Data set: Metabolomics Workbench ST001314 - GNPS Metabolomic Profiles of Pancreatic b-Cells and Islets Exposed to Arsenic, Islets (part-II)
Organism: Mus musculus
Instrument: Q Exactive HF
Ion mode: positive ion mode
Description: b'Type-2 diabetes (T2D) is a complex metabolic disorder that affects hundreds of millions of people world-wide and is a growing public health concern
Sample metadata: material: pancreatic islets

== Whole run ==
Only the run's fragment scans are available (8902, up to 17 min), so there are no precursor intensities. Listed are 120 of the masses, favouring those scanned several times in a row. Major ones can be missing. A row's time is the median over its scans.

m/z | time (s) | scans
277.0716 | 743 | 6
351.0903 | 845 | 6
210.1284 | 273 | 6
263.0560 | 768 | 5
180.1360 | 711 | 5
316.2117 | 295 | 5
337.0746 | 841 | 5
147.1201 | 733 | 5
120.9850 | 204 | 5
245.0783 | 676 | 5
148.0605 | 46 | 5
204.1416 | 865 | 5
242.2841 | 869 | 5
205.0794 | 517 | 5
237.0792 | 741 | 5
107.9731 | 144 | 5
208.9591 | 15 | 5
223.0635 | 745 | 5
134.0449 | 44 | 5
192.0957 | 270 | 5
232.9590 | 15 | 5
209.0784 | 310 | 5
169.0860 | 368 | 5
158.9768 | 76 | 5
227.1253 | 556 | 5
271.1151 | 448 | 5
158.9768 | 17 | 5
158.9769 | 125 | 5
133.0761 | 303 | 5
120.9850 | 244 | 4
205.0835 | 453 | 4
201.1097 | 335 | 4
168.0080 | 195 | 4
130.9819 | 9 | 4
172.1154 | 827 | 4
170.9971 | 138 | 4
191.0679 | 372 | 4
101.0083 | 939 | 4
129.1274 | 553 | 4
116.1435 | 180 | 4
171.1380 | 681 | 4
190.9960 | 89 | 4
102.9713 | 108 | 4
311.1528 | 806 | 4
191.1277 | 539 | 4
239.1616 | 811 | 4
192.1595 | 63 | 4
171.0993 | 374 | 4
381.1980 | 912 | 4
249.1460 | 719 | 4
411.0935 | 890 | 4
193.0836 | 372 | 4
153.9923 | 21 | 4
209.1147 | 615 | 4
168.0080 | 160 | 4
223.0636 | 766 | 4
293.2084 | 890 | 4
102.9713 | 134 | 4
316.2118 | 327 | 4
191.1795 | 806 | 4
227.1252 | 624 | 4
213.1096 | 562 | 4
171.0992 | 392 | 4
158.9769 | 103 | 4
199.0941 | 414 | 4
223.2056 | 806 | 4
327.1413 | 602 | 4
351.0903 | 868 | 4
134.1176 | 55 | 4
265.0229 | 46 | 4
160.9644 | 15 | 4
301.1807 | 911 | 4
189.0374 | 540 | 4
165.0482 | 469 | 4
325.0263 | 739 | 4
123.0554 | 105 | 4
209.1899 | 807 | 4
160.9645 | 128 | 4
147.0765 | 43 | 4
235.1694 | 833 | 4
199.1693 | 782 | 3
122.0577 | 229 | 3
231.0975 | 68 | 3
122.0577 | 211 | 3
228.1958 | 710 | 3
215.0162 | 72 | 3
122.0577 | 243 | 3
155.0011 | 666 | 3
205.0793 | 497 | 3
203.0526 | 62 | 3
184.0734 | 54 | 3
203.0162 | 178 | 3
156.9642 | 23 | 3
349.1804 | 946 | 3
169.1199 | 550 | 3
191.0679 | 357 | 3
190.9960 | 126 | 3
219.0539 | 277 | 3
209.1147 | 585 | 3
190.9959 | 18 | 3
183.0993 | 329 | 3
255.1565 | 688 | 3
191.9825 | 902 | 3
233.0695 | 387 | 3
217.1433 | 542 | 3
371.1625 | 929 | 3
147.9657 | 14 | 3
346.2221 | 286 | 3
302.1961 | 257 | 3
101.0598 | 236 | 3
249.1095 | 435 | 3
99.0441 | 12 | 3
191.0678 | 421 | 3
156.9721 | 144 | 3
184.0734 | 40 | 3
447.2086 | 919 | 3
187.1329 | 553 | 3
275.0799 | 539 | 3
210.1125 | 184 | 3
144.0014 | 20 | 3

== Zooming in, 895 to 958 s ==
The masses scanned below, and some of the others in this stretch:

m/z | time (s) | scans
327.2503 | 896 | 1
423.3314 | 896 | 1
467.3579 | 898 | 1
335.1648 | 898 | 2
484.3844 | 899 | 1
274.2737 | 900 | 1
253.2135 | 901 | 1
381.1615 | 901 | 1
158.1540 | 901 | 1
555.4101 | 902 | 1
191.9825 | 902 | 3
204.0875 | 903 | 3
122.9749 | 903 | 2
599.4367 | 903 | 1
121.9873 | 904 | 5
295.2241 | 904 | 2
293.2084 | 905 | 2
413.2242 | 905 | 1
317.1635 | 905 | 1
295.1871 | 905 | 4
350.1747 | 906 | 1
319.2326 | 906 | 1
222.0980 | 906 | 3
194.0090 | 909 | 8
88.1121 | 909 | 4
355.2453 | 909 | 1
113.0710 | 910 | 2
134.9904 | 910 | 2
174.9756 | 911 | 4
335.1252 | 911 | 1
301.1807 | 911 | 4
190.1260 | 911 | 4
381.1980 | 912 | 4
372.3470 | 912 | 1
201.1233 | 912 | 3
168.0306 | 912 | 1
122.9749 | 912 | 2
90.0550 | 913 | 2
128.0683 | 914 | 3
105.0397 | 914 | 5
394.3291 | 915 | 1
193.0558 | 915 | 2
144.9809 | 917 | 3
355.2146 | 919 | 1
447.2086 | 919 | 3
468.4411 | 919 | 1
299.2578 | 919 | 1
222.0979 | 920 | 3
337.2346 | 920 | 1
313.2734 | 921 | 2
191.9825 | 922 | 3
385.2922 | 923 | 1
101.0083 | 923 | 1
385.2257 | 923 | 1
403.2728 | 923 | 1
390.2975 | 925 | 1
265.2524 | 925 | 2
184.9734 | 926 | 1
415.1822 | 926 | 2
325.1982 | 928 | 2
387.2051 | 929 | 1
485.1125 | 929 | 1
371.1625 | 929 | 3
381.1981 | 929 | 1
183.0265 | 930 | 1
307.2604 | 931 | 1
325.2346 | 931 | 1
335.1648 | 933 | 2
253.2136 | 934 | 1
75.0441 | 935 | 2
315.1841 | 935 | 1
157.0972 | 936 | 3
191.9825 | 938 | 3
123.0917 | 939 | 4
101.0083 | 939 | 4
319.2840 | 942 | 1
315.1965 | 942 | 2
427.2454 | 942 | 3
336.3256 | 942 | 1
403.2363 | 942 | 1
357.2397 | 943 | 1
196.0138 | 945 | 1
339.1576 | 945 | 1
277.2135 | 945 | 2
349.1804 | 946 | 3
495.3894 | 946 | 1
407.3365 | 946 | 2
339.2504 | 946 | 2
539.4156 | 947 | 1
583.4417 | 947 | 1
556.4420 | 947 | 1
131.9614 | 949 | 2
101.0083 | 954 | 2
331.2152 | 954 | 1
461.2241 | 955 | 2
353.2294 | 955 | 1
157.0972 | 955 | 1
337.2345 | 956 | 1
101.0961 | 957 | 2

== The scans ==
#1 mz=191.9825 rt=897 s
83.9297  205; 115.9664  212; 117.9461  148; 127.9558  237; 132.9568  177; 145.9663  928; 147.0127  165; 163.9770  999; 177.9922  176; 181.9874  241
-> Reads as inorganic or metal-containing ion. Confidence 0.80.

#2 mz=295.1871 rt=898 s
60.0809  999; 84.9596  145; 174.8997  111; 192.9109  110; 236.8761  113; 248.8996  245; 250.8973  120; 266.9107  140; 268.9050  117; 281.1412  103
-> Ion formula probably C12H27N2O6+. This spectrum alone may not be enough to confirm it.

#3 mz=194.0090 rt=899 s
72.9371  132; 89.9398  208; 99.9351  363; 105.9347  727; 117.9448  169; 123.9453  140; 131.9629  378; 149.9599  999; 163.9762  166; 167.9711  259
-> Reads as inorganic or metal-containing ion. Confidence 0.80.

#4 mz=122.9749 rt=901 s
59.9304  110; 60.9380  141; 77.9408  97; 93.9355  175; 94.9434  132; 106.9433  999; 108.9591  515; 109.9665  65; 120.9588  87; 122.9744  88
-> Reads as inorganic or metal-containing ion. Confidence 0.80.

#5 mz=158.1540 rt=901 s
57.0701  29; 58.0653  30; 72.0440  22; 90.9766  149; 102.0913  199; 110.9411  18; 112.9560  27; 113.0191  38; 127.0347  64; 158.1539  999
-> Ion formula probably C9H20NO+. Confidence 0.67.
Fragment ions:
158.1539 precursor
102.0913 C5H12NO+
72.0440 C3H6NO+
58.0653 C3H8N+
57.0701 C4H9+

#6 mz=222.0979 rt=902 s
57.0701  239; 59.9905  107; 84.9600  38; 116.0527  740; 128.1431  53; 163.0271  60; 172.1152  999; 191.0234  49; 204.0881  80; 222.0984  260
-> Tentatively hydroxy N,N-dibutylcarbamodithioate, CCCCN(CCCC)C(=S)SO (C9H19NOS2, [M+H]+). Confidence 0.59.
Fragment ions:
222.0984 precursor
204.0881 C9H18NS2+
172.1152 C9H18NS+
128.1431 C8H18N+
116.0527 C5H10NS+
59.9905 CH2NS+
57.0701 C4H9+
Structure candidates for C9H19NOS2 [M+H]+, most likely first:
0.59 hydroxy N,N-dibutylcarbamodithioate, CCCCN(CCCC)C(=S)SO
0.41 other

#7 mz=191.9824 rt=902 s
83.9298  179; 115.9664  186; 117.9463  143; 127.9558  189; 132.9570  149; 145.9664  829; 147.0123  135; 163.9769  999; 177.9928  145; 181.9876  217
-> Reads as inorganic or metal-containing ion. Confidence 0.80.

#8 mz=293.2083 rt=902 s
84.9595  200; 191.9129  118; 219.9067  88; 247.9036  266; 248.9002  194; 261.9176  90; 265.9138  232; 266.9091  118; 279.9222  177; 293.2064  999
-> Reads as inorganic or metal-containing ion. Confidence 0.80.

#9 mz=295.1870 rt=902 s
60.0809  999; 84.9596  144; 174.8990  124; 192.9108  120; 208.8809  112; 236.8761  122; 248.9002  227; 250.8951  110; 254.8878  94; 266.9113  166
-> Ion formula probably C12H27N2O6+. This spectrum alone may not be enough to confirm it.

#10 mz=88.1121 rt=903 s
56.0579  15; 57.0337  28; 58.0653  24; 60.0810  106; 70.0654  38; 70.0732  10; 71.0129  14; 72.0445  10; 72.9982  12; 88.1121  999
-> Ion C5H14N+, likely [M+H]+ of C5H13N; structure open. Confidence 0.89. Likely class: Organonitrogen compounds.
Fragment ions:
88.1121 precursor
60.0810 C3H10N+
58.0653 C3H8N+
Structure candidates for C5H13N [M+H]+, most likely first:
0.19 N-ethylpropan-1-amine, CCCNCC
0.10 N,N-Diethylmethylamine, CCN(C)CC
0.04 N-ethylpropan-2-amine, CCNC(C)C
0.04 Isoamylamine, CC(C)CCN
0.04 Pentylamine, CCCCCN
0.59 other

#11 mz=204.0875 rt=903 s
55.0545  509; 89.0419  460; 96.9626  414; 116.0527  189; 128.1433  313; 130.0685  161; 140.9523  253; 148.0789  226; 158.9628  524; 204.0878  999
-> Ion formula C9H18NS2+; adduct and structure open. This ion alone may not settle the call. Confidence 0.95.
Fragment ions:
204.0878 precursor
130.0685 C6H12NS+
128.1433 C8H18N+
116.0527 C5H10NS+
89.0419 C4H9S+
55.0545 C4H7+

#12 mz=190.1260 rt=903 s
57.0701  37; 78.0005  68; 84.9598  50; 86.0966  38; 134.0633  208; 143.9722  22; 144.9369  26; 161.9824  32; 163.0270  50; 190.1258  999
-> Ion formula probably C9H20NOS+. Confidence 0.82.
Fragment ions:
190.1258 precursor
134.0633 C5H12NOS+
86.0966 C5H12N+
78.0005 CH4NOS+
57.0701 C4H9+

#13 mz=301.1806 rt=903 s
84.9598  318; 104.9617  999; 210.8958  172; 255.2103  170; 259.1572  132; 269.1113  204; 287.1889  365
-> Ion formula C14H30NaO3S+; adduct and structure open. This scan alone may not settle the call.

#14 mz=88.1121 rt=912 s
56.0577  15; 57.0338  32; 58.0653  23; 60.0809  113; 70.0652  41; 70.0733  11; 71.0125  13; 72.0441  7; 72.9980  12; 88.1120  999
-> Ion C5H14N+, likely [M+H]+ of C5H13N; structure open. Confidence 0.89. Likely class: Organonitrogen compounds.
Fragment ions:
88.1120 precursor
60.0809 C3H10N+
58.0653 C3H8N+
Structure candidates for C5H13N [M+H]+, most likely first:
0.19 N-ethylpropan-1-amine, CCCNCC
0.10 N,N-Diethylmethylamine, CCN(C)CC
0.04 N-ethylpropan-2-amine, CCNC(C)C
0.04 Isoamylamine, CC(C)CCN
0.04 Pentylamine, CCCCCN
0.59 other

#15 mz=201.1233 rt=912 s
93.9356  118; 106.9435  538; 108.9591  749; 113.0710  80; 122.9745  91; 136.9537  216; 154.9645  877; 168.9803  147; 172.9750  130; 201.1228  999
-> Reads as inorganic or metal-containing ion. Confidence 0.80.

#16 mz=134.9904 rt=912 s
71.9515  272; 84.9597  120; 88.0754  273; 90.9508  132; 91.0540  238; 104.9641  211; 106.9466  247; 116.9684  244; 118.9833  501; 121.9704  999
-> Reads as inorganic or metal-containing ion. Confidence 0.80.

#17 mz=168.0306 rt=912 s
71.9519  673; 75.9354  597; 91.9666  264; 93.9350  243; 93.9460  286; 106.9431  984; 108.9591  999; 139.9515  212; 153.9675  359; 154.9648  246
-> Reads as inorganic or metal-containing ion. Confidence 0.80.

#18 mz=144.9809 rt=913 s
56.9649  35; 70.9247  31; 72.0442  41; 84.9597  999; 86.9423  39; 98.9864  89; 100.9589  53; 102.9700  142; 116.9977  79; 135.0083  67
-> Reads as inorganic or metal-containing ion. Confidence 0.80.

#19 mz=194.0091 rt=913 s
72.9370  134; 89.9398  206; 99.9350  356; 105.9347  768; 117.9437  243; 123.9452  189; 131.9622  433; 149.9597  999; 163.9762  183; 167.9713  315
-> Reads as inorganic or metal-containing ion. Confidence 0.80.

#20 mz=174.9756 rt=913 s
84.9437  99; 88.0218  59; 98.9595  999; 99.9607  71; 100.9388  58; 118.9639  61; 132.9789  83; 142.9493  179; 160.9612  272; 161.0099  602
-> Reads as inorganic or metal-containing ion. Confidence 0.80.

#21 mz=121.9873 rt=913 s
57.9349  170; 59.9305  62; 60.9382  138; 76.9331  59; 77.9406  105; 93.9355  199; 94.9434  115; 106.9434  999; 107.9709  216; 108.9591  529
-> Reads as inorganic or metal-containing ion. Confidence 0.80.

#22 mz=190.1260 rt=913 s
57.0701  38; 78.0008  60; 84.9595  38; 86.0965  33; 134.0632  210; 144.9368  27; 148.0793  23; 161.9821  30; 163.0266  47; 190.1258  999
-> Ion formula probably C9H20NOS+. Confidence 0.82.
Fragment ions:
190.1258 precursor
148.0793 C6H14NOS+
134.0632 C5H12NOS+
86.0965 C5H12N+
78.0008 CH4NOS+
57.0701 C4H9+

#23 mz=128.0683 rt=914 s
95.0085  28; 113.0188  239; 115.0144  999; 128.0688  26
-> Ion formula C4H11NNaO2+; adduct and structure open. This ion alone may not settle the call. Some main peaks are unassigned, so the spectrum may be mixed.

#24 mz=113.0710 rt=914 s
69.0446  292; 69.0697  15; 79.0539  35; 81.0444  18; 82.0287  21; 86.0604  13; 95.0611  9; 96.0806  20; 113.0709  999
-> Tentatively OCCn1ccnc1 (C5H8N2O, [M+H]+). Confidence 0.59.
Fragment ions:
113.0709 precursor
86.0604 C4H8NO+
82.0287 C4H4NO+
81.0444 C4H5N2+
69.0446 C3H5N2+
Structure candidates for C5H8N2O [M+H]+, most likely first:
0.59 OCCn1ccnc1
0.41 other

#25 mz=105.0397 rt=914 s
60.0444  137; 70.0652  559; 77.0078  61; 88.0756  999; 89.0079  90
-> Not annotated.

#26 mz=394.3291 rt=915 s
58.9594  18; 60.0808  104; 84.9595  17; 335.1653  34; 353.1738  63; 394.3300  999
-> Ion formula C22H45NNaO3+; adduct and structure open. This ion alone may not settle the call.

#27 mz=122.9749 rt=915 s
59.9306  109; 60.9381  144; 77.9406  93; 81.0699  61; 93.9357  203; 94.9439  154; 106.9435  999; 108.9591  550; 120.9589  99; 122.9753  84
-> Reads as inorganic or metal-containing ion. Confidence 0.80.

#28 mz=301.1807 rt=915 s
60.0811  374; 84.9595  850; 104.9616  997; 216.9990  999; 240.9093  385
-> Ion formula C14H30NaO3S+; adduct and structure open. This scan alone may not settle the call.

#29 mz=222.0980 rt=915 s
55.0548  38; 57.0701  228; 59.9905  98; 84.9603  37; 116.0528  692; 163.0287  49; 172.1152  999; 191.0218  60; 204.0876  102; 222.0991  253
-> Tentatively hydroxy N,N-dibutylcarbamodithioate, CCCCN(CCCC)C(=S)SO (C9H19NOS2, [M+H]+). Confidence 0.59.
Fragment ions:
222.0991 precursor
204.0876 C9H18NS2+
172.1152 C9H18NS+
116.0528 C5H10NS+
59.9905 CH2NS+
57.0701 C4H9+
Structure candidates for C9H19NOS2 [M+H]+, most likely first:
0.59 hydroxy N,N-dibutylcarbamodithioate, CCCCN(CCCC)C(=S)SO
0.41 other

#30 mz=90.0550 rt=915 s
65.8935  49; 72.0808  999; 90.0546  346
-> Ion formula C3H8NO2+; adduct and structure open. This scan alone may not settle the call.

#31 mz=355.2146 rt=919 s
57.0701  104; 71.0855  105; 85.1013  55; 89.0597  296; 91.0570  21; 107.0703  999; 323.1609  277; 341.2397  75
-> Likely 2-(2-dodecoxyethoxy)ethyl hydrogen sulfate, CCCCCCCCCCCCOCCOCCOS(=O)(=O)O or a close isomer (C16H34O6S, [M+H]+). Confidence 0.70.
Fragment ions:
107.0703 C4H11O3+
89.0597 C4H9O2+
85.1013 C6H13+
71.0855 C5H11+
57.0701 C4H9+

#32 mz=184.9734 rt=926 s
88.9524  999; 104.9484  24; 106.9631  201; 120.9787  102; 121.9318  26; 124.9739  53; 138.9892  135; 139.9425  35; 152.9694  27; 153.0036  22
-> Reads as inorganic or metal-containing ion. Confidence 0.80.

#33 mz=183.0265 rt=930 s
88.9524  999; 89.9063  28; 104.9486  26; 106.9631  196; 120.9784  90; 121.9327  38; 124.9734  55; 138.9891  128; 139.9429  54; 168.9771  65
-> Reads as inorganic or metal-containing ion. Confidence 0.80.

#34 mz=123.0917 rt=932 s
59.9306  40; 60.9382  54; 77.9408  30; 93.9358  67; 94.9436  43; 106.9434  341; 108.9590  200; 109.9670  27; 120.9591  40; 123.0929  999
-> Ion formula probably C7H11N2+. This spectrum alone may not be enough to confirm it.

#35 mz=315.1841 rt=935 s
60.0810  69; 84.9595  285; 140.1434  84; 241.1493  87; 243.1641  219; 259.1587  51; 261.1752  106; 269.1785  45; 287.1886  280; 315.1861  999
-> Neutral losses: CO to 287.1886, CH2O2 to 269.1785.

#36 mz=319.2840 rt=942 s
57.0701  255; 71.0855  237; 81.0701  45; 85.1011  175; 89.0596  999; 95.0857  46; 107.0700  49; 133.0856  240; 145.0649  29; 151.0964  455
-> Triethylene Glycol Monododecyl Ether, C18H38O4, [M+H]+, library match (level 2). SMILES C(CCCCCCC)CCCCOCCOCCOCCO Branching and double-bond position are not determined by this spectrum.
Fragment ions:
151.0964 C6H15O4+
107.0700 C4H11O3+
85.1011 C6H13+
71.0855 C5H11+
57.0701 C4H9+

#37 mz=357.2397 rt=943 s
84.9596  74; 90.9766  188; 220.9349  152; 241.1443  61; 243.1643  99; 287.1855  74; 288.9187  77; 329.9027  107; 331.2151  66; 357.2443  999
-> Appears at about the same time as scan 36, and the two masses fit one molecule, C18H38O4, as [M+H]+ there and [M+K]+ here. That would make the ion C18H38KO4+.

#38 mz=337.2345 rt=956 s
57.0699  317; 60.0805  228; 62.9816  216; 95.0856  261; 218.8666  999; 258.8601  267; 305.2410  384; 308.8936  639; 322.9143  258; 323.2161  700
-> Unassigned.

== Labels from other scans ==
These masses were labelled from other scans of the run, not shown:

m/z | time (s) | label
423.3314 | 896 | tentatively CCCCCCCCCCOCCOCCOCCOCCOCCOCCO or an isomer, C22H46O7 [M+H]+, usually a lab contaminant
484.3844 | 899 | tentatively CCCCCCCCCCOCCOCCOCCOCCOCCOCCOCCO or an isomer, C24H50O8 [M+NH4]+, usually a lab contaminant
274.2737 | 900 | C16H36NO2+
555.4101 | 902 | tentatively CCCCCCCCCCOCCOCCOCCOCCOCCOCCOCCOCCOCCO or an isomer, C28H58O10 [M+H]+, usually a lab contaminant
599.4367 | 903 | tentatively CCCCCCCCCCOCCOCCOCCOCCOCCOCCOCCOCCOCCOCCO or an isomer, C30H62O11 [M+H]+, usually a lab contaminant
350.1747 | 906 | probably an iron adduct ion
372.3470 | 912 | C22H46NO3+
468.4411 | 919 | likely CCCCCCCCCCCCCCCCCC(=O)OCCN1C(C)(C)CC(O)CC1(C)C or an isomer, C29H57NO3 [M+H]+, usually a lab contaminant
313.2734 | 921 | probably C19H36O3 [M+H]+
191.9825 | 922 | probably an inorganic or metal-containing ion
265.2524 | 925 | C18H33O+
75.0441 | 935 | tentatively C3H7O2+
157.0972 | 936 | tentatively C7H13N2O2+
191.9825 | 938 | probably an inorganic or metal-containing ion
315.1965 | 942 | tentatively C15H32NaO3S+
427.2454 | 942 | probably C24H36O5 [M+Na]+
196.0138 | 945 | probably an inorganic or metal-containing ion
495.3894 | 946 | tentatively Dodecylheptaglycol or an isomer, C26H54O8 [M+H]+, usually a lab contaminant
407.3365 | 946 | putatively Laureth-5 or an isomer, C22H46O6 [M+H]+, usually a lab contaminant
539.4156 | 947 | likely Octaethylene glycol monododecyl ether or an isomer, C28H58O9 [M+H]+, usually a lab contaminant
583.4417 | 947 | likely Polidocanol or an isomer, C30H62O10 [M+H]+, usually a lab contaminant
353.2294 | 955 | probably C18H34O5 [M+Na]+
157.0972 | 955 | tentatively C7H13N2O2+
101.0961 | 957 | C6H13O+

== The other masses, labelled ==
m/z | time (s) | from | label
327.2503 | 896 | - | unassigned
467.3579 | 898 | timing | probably [M+H]+ of the molecule that gives 484.3844 (tentatively CCCCCCCCCCOCCOCCOCCOCCOCCOCCOCCO or an isomer), usually a lab contaminant
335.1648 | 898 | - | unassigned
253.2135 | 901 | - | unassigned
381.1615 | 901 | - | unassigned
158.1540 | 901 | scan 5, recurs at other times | tentatively C9H20NO+ (perhaps background, or a peak's tail)
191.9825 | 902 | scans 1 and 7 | probably an inorganic or metal-containing ion
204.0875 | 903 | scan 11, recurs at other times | probably C9H18NS2+ (perhaps background, or a peak's tail)
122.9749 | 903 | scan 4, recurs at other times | probably an inorganic or metal-containing ion (perhaps background, or a peak's tail)
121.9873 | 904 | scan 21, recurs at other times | probably an inorganic or metal-containing ion (perhaps background, or a peak's tail)
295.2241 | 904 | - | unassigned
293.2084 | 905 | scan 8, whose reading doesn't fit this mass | unassigned
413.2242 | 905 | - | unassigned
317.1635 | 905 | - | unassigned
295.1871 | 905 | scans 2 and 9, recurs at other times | tentatively C12H27N2O6+ (perhaps background, or a peak's tail)
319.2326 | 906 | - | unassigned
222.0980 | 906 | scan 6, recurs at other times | tentatively hydroxy N,N-dibutylcarbamodithioate, C9H19NOS2 [M+H]+, usually a lab contaminant (perhaps background, or a peak's tail)
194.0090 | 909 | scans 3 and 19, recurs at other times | probably an inorganic or metal-containing ion (perhaps background, or a peak's tail)
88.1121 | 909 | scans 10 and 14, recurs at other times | probably C5H13N [M+H]+ (perhaps background, or a peak's tail)
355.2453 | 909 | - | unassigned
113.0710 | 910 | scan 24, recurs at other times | tentatively OCCn1ccnc1, C5H8N2O [M+H]+ (perhaps background, or a peak's tail)
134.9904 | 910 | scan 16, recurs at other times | probably an inorganic or metal-containing ion (perhaps background, or a peak's tail)
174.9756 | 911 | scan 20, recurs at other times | probably an inorganic or metal-containing ion (perhaps background, or a peak's tail)
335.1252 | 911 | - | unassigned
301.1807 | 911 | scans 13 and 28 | probably C14H30NaO3S+
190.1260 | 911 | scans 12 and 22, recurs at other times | tentatively C9H20NOS+ (perhaps background, or a peak's tail)
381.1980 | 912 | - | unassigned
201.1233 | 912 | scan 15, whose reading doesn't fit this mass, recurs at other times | unassigned (perhaps background, or a peak's tail)
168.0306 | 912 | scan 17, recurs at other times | probably an inorganic or metal-containing ion (perhaps background, or a peak's tail)
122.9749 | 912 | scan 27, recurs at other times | probably an inorganic or metal-containing ion (perhaps background, or a peak's tail)
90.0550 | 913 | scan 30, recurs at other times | probably C3H8NO2+ (perhaps background, or a peak's tail)
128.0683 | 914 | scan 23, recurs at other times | probably C4H11NNaO2+ (the spectrum may be mixed) (perhaps background, or a peak's tail)
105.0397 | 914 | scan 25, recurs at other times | unassigned (perhaps background, or a peak's tail)
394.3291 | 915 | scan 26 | probably C22H45NNaO3+
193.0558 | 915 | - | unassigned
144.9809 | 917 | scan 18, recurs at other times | probably an inorganic or metal-containing ion (perhaps background, or a peak's tail)
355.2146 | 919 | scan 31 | likely 2-(2-dodecoxyethoxy)ethyl hydrogen sulfate or an isomer, C16H34O6S [M+H]+, usually a lab contaminant
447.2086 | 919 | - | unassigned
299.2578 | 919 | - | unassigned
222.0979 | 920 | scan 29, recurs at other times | tentatively hydroxy N,N-dibutylcarbamodithioate, C9H19NOS2 [M+H]+, usually a lab contaminant (perhaps background, or a peak's tail)
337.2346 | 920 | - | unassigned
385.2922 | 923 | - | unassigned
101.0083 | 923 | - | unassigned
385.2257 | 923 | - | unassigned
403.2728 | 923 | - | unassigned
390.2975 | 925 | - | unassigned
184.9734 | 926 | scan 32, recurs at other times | probably an inorganic or metal-containing ion (perhaps background, or a peak's tail)
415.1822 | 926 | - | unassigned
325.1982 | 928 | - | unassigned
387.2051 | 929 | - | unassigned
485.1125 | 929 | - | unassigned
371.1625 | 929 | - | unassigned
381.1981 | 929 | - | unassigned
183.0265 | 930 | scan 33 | probably an inorganic or metal-containing ion
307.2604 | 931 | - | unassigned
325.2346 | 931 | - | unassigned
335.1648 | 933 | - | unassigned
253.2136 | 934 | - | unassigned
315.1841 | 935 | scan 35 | unassigned
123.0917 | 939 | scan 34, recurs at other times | tentatively C7H11N2+ (perhaps background, or a peak's tail)
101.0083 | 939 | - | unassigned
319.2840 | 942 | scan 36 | putatively Triethylene Glycol Monododecyl Ether or an isomer, C18H38O4 [M+H]+, usually a lab contaminant
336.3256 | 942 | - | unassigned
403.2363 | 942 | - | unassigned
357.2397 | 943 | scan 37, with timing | probably [M+K]+ of the molecule that gives 319.2840 (putatively Triethylene Glycol Monododecyl Ether or an isomer), usually a lab contaminant
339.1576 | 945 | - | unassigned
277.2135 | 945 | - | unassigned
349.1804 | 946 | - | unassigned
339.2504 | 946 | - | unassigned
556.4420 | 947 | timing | probably [M+NH4]+ of the molecule that gives 539.4156 (likely Octaethylene glycol monododecyl ether or an isomer), usually a lab contaminant
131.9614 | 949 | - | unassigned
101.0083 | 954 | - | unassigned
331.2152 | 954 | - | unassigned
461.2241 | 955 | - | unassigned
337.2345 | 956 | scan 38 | unassigned

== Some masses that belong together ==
- At 899 s, 2 masses probably come from one molecule, tentatively CCCCCCCCCCOCCOCCOCCOCCOCCOCCOCCO or an isomer (C24H50O8), usually a lab contaminant: 484.3844 [M+NH4]+ and 467.3579 [M+H]+.
- At 942 s, 2 masses probably come from one molecule, putatively Triethylene Glycol Monododecyl Ether or an isomer (C18H38O4), usually a lab contaminant: 319.2840 [M+H]+ and 357.2397 [M+K]+.
- At 947 s, 2 masses probably come from one molecule, likely Octaethylene glycol monododecyl ether or an isomer (C28H58O9), usually a lab contaminant: 539.4156 [M+H]+ and 556.4420 [M+NH4]+.